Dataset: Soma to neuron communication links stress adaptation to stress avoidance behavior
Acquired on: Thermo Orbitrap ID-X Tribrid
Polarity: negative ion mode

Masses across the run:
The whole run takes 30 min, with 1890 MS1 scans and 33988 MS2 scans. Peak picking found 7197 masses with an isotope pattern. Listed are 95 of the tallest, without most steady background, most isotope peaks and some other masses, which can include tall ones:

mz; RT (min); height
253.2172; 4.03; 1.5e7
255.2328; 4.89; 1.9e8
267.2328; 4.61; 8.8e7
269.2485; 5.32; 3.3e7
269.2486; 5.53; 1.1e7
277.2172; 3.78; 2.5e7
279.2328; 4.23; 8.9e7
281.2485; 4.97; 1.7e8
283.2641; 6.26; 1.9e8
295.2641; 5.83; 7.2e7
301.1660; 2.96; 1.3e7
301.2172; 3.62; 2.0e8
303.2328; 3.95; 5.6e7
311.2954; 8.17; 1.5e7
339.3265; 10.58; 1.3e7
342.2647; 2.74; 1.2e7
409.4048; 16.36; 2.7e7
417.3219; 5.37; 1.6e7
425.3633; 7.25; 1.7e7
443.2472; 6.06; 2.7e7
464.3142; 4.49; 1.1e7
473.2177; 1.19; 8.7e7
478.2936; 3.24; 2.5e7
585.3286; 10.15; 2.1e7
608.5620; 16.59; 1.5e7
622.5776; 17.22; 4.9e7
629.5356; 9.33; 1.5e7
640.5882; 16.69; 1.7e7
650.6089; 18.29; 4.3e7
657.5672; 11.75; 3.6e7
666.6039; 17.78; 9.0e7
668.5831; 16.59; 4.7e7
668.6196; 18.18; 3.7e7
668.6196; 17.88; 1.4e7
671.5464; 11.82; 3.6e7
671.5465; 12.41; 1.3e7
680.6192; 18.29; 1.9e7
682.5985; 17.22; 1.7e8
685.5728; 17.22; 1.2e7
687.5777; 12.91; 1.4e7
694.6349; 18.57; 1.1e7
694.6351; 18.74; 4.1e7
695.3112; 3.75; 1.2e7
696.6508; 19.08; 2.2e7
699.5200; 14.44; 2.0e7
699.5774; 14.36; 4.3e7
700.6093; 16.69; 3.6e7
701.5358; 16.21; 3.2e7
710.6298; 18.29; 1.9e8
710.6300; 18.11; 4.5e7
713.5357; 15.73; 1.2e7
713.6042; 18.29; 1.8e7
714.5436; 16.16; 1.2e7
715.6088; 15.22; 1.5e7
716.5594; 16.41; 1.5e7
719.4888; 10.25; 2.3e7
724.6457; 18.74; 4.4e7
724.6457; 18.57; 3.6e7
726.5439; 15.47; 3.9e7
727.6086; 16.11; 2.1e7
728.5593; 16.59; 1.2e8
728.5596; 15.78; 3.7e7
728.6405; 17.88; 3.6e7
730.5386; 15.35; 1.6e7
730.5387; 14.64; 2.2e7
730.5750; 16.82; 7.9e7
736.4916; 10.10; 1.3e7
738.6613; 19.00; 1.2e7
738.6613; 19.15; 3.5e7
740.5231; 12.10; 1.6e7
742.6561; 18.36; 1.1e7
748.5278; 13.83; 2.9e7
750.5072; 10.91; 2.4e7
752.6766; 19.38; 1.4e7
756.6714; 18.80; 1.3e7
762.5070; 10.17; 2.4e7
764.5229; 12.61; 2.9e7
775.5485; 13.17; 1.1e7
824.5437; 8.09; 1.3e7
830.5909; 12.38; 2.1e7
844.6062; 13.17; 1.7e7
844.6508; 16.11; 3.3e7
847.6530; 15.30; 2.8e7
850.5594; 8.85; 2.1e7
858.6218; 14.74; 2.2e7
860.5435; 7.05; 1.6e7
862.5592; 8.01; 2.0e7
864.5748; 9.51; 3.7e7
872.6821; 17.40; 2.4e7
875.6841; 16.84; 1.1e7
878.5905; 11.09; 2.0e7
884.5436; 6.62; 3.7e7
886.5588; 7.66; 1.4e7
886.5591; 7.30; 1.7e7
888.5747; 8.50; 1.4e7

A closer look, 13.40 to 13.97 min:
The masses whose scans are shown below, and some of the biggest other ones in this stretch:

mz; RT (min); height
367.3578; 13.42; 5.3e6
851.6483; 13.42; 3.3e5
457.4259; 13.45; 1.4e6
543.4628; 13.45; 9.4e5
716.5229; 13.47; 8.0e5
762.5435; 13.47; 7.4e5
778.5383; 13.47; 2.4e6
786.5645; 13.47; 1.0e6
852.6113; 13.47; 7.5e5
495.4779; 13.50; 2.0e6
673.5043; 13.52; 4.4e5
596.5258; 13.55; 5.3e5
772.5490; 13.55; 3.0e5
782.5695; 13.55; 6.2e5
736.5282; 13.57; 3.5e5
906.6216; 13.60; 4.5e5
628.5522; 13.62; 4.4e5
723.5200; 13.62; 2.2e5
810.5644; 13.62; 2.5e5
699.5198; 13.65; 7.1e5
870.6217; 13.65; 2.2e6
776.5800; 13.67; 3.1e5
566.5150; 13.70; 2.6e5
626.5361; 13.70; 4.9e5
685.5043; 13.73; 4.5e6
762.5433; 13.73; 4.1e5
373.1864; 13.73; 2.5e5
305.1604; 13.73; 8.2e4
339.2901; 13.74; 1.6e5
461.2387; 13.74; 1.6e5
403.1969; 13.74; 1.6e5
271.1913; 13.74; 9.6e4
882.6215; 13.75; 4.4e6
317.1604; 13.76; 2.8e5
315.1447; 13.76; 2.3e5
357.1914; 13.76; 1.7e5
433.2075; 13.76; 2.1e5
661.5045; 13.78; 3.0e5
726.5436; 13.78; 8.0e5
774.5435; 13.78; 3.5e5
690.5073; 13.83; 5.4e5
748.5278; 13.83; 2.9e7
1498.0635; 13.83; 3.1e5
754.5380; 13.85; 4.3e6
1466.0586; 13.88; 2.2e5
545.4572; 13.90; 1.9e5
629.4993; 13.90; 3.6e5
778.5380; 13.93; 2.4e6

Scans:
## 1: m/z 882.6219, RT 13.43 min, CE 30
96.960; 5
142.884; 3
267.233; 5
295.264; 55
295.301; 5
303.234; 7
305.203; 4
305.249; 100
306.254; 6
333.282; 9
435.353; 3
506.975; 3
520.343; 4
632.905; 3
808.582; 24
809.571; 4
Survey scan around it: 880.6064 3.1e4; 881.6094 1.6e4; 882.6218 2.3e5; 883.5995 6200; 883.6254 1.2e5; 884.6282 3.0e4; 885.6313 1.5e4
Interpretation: Level 3: PC 19:1_20:3 | C47H86NO8P | [M+CH3COO]-. Chain lengths come from the fragments; sn-positions and double-bond positions are open.
Peaks: 267.233: C17H31O2-; 295.264: C19H35O2-; 295.301: C20H39O-; 305.249: C20H33O2-; 809.571: C46H82O9P- (C3H7NO lost)

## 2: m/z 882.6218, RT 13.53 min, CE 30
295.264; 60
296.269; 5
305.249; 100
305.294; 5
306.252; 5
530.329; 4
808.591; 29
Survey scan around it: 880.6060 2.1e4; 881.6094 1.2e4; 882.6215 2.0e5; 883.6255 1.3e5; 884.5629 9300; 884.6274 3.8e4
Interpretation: Ion C49H89NO10P-, likely [M+CH3COO]- of C47H86NO8P; structure open.
Peaks: 295.264: C19H35O2-; 305.249: C20H33O2-

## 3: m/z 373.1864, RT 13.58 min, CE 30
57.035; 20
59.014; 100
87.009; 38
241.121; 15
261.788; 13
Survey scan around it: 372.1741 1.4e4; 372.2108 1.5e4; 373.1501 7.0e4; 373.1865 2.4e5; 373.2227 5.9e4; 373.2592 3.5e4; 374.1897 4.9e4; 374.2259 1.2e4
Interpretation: Composition C18H29O8-; not identified further.
Peaks: 57.035: C3H5O-; 59.014: C2H3O2-; 87.009: C3H3O3-

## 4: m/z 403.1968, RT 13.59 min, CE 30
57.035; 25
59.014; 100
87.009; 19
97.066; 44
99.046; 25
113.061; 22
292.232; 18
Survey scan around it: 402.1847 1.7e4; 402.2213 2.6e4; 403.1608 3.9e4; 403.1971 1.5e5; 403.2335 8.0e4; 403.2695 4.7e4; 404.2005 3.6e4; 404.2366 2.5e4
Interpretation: Composition C19H31O9-; not identified further.
Peaks: 57.035: C3H5O-; 59.014: C2H3O2-; 87.009: C3H3O3-; 97.066: C6H9O-; 99.046: C5H7O2-; 113.061: C6H9O2-

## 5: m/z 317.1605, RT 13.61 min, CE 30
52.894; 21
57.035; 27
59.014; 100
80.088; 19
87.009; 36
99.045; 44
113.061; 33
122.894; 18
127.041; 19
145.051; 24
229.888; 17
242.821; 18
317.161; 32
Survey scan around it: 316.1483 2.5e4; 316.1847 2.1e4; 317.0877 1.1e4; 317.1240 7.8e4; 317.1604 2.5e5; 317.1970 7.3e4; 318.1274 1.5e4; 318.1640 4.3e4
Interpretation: Composition C15H25O7-; not identified further.
Peaks: 57.035: C3H5O-; 59.014: C2H3O2-; 87.009: C3H3O3-; 99.045: C5H7O2-; 113.061: C6H9O2-; 127.041: C6H7O3-; 145.051: C6H9O4-; 317.161: precursor

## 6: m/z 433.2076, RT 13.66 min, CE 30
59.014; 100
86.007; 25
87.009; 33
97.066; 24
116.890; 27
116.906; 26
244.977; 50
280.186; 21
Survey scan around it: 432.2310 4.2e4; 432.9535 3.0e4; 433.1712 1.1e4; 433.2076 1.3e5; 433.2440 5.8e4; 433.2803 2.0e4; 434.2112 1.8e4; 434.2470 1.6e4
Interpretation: Best ion formula, uncertain: C20H33O10-. A better scan would help confirm this.
Peaks: 59.014: C2H3O2-; 87.009: C3H3O3-; 97.066: C6H9O-

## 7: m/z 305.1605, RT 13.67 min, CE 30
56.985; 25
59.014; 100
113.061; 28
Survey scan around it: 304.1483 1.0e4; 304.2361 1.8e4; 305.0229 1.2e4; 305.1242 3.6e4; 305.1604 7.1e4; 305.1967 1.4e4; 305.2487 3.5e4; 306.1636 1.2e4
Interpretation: Composition C14H25O7-; not identified further. A better scan would help confirm this. The spectrum may be mixed.
Peaks: 59.014: C2H3O2-; 113.061: C6H9O2-

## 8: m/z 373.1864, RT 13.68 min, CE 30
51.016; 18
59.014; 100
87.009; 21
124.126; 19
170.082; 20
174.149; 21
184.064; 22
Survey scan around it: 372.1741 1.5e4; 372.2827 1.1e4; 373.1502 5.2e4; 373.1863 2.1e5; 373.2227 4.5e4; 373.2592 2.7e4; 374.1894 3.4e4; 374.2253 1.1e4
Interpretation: Best ion formula, uncertain: C18H29O8-.
Peaks: 59.014: C2H3O2-; 87.009: C3H3O3-

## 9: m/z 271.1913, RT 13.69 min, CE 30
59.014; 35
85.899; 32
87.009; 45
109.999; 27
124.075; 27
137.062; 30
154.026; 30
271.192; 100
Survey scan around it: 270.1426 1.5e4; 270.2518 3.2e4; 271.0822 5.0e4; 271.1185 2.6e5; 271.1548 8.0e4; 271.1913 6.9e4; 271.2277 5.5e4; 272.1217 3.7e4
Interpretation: Best ion formula, uncertain: C15H27O4-. The spectrum may be mixed.

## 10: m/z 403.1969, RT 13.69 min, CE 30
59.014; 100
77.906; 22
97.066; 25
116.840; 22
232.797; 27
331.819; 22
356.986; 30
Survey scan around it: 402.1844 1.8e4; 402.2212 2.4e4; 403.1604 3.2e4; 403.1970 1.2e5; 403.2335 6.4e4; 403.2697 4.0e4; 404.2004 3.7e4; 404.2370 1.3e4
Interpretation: Composition C19H31O9-; not identified further. A better scan would help confirm this. The spectrum may be mixed.
Peaks: 59.014: C2H3O2-; 97.066: C6H9O-

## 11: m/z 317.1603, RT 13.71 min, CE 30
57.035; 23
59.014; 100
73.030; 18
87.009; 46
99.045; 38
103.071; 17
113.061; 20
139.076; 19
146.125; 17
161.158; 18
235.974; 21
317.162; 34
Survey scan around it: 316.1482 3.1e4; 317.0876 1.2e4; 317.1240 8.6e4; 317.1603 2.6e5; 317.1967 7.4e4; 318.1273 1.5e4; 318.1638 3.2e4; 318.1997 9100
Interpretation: Best ion formula, uncertain: C15H25O7-.
Peaks: 57.035: C3H5O-; 59.014: C2H3O2-; 73.030: C3H5O2-; 87.009: C3H3O3-; 99.045: C5H7O2-; 113.061: C6H9O2-; 139.076: C8H11O2-; 317.162: precursor

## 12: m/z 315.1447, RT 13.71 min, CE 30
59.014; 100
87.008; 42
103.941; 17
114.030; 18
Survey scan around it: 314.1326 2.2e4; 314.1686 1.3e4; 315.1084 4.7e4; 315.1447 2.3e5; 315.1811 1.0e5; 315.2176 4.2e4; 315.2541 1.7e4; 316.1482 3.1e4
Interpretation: Best ion formula, uncertain: C15H23O7-. A better scan would help confirm this. The spectrum may be mixed.
Peaks: 59.014: C2H3O2-; 87.008: C3H3O3-

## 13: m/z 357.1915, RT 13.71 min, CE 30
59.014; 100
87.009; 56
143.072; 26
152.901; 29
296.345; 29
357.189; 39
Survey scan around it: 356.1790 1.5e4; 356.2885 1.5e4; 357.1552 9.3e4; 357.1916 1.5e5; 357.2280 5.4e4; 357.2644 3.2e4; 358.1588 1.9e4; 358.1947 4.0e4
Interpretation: Best ion formula, uncertain: C18H29O7-. The spectrum may be mixed.
Peaks: 59.014: C2H3O2-; 87.009: C3H3O3-; 143.072: C7H11O3-; 357.189: precursor

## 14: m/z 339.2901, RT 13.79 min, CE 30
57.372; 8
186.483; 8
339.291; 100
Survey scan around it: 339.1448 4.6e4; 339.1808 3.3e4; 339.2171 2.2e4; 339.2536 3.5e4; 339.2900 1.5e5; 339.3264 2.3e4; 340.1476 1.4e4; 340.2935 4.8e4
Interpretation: Best ion formula, uncertain: C21H39O3-. A better scan would help confirm this. The spectrum may be mixed.

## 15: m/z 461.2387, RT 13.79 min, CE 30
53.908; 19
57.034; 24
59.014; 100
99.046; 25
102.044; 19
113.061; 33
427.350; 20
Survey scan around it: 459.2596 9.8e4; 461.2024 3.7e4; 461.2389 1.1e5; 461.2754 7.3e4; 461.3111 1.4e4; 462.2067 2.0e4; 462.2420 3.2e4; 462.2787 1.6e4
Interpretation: Best ion formula, uncertain: C22H37O10-. The spectrum may be mixed.
Peaks: 57.034: C3H5O-; 59.014: C2H3O2-; 99.046: C5H7O2-; 113.061: C6H9O2-

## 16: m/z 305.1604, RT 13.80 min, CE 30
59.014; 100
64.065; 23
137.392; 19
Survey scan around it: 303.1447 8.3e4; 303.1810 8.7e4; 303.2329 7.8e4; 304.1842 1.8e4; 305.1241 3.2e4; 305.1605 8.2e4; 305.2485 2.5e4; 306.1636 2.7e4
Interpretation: Composition C14H25O7-; not identified further. A better scan would help confirm this.
Peaks: 59.014: C2H3O2-

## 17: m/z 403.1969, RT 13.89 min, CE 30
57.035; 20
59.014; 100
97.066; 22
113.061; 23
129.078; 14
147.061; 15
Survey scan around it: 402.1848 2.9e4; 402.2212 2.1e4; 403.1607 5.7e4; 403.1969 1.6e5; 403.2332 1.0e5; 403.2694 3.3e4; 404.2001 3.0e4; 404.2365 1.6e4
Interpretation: Composition C19H31O9-; not identified further.
Peaks: 57.035: C3H5O-; 59.014: C2H3O2-; 97.066: C6H9O-; 113.061: C6H9O2-

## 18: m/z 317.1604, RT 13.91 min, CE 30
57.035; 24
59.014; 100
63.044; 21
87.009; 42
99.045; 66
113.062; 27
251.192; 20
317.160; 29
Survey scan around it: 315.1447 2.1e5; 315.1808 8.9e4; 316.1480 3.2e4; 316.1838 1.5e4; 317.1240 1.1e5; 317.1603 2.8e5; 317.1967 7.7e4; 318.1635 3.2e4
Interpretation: Composition C15H25O7-; not identified further.
Peaks: 57.035: C3H5O-; 59.014: C2H3O2-; 87.009: C3H3O3-; 99.045: C5H7O2-; 317.160: precursor

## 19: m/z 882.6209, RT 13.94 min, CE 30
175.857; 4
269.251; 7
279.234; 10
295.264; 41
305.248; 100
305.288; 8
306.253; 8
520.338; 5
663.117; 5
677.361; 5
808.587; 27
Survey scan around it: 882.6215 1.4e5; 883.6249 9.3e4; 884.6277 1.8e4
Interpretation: [M+CH3COO]- of PC 19:1_20:3, C47H86NO8P (rule-based lipid annotation). Chain lengths come from the fragments; sn-positions and double-bond positions are open.
Peaks: 279.234: C18H31O2-; 295.264: C19H35O2-; 305.248: C20H33O2-; 808.587: C46H83NO8P- (C3H6O2 lost)

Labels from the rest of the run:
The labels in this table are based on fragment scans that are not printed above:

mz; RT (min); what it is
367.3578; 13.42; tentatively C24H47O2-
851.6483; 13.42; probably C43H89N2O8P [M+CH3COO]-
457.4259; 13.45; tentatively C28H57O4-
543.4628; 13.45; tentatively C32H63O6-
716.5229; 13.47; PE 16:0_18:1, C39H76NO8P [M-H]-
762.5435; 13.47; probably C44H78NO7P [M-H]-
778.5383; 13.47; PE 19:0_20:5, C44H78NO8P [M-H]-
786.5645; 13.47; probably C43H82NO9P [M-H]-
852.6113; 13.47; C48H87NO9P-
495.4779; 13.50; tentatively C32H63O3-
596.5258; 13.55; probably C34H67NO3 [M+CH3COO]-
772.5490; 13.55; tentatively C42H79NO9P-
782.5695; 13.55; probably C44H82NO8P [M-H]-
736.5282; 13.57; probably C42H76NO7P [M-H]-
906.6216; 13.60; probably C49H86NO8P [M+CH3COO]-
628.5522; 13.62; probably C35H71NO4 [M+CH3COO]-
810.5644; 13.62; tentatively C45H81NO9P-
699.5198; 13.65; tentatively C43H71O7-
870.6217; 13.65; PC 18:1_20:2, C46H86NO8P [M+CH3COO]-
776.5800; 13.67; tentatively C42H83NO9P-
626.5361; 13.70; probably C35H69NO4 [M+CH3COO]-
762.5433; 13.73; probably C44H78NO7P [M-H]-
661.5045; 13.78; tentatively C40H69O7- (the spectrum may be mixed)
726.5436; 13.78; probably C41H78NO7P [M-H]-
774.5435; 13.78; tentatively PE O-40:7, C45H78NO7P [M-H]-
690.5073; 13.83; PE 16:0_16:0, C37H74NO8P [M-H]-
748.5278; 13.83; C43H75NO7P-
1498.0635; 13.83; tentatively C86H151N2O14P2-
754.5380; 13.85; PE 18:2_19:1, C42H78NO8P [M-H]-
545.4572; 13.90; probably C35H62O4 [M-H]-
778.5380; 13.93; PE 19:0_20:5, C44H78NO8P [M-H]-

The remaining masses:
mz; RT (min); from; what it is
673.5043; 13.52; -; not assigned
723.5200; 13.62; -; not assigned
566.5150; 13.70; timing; probably [M-H]- of the molecule that gives 626.5361 (C35H69NO4)
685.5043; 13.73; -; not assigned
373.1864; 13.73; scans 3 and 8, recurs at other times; C18H29O8- (perhaps background, or a peak's tail)
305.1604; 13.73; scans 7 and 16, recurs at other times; probably C14H25O7- (the spectrum may be mixed) (perhaps background, or a peak's tail)
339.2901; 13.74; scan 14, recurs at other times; tentatively C21H39O3- (the spectrum may be mixed) (perhaps background, or a peak's tail)
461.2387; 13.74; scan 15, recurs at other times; tentatively C22H37O10- (the spectrum may be mixed) (perhaps background, or a peak's tail)
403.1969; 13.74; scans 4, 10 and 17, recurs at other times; C19H31O9- (perhaps background, or a peak's tail)
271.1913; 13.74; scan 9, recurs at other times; tentatively C15H27O4- (the spectrum may be mixed) (perhaps background, or a peak's tail)
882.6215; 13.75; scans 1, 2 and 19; PC 19:1_20:3, C47H86NO8P [M+CH3COO]-
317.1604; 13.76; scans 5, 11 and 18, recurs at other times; C15H25O7- (perhaps background, or a peak's tail)
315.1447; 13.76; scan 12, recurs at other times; tentatively C15H23O7- (the spectrum may be mixed) (perhaps background, or a peak's tail)
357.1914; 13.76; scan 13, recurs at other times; tentatively C18H29O7- (the spectrum may be mixed) (perhaps background, or a peak's tail)
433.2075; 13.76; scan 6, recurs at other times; tentatively C20H33O10- (perhaps background, or a peak's tail)
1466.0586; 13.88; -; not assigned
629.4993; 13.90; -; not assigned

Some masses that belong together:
- At 13.70 min, 2 masses probably come from one molecule, C35H69NO4: 626.5361 [M+CH3COO]- and 566.5150 [M-H]-.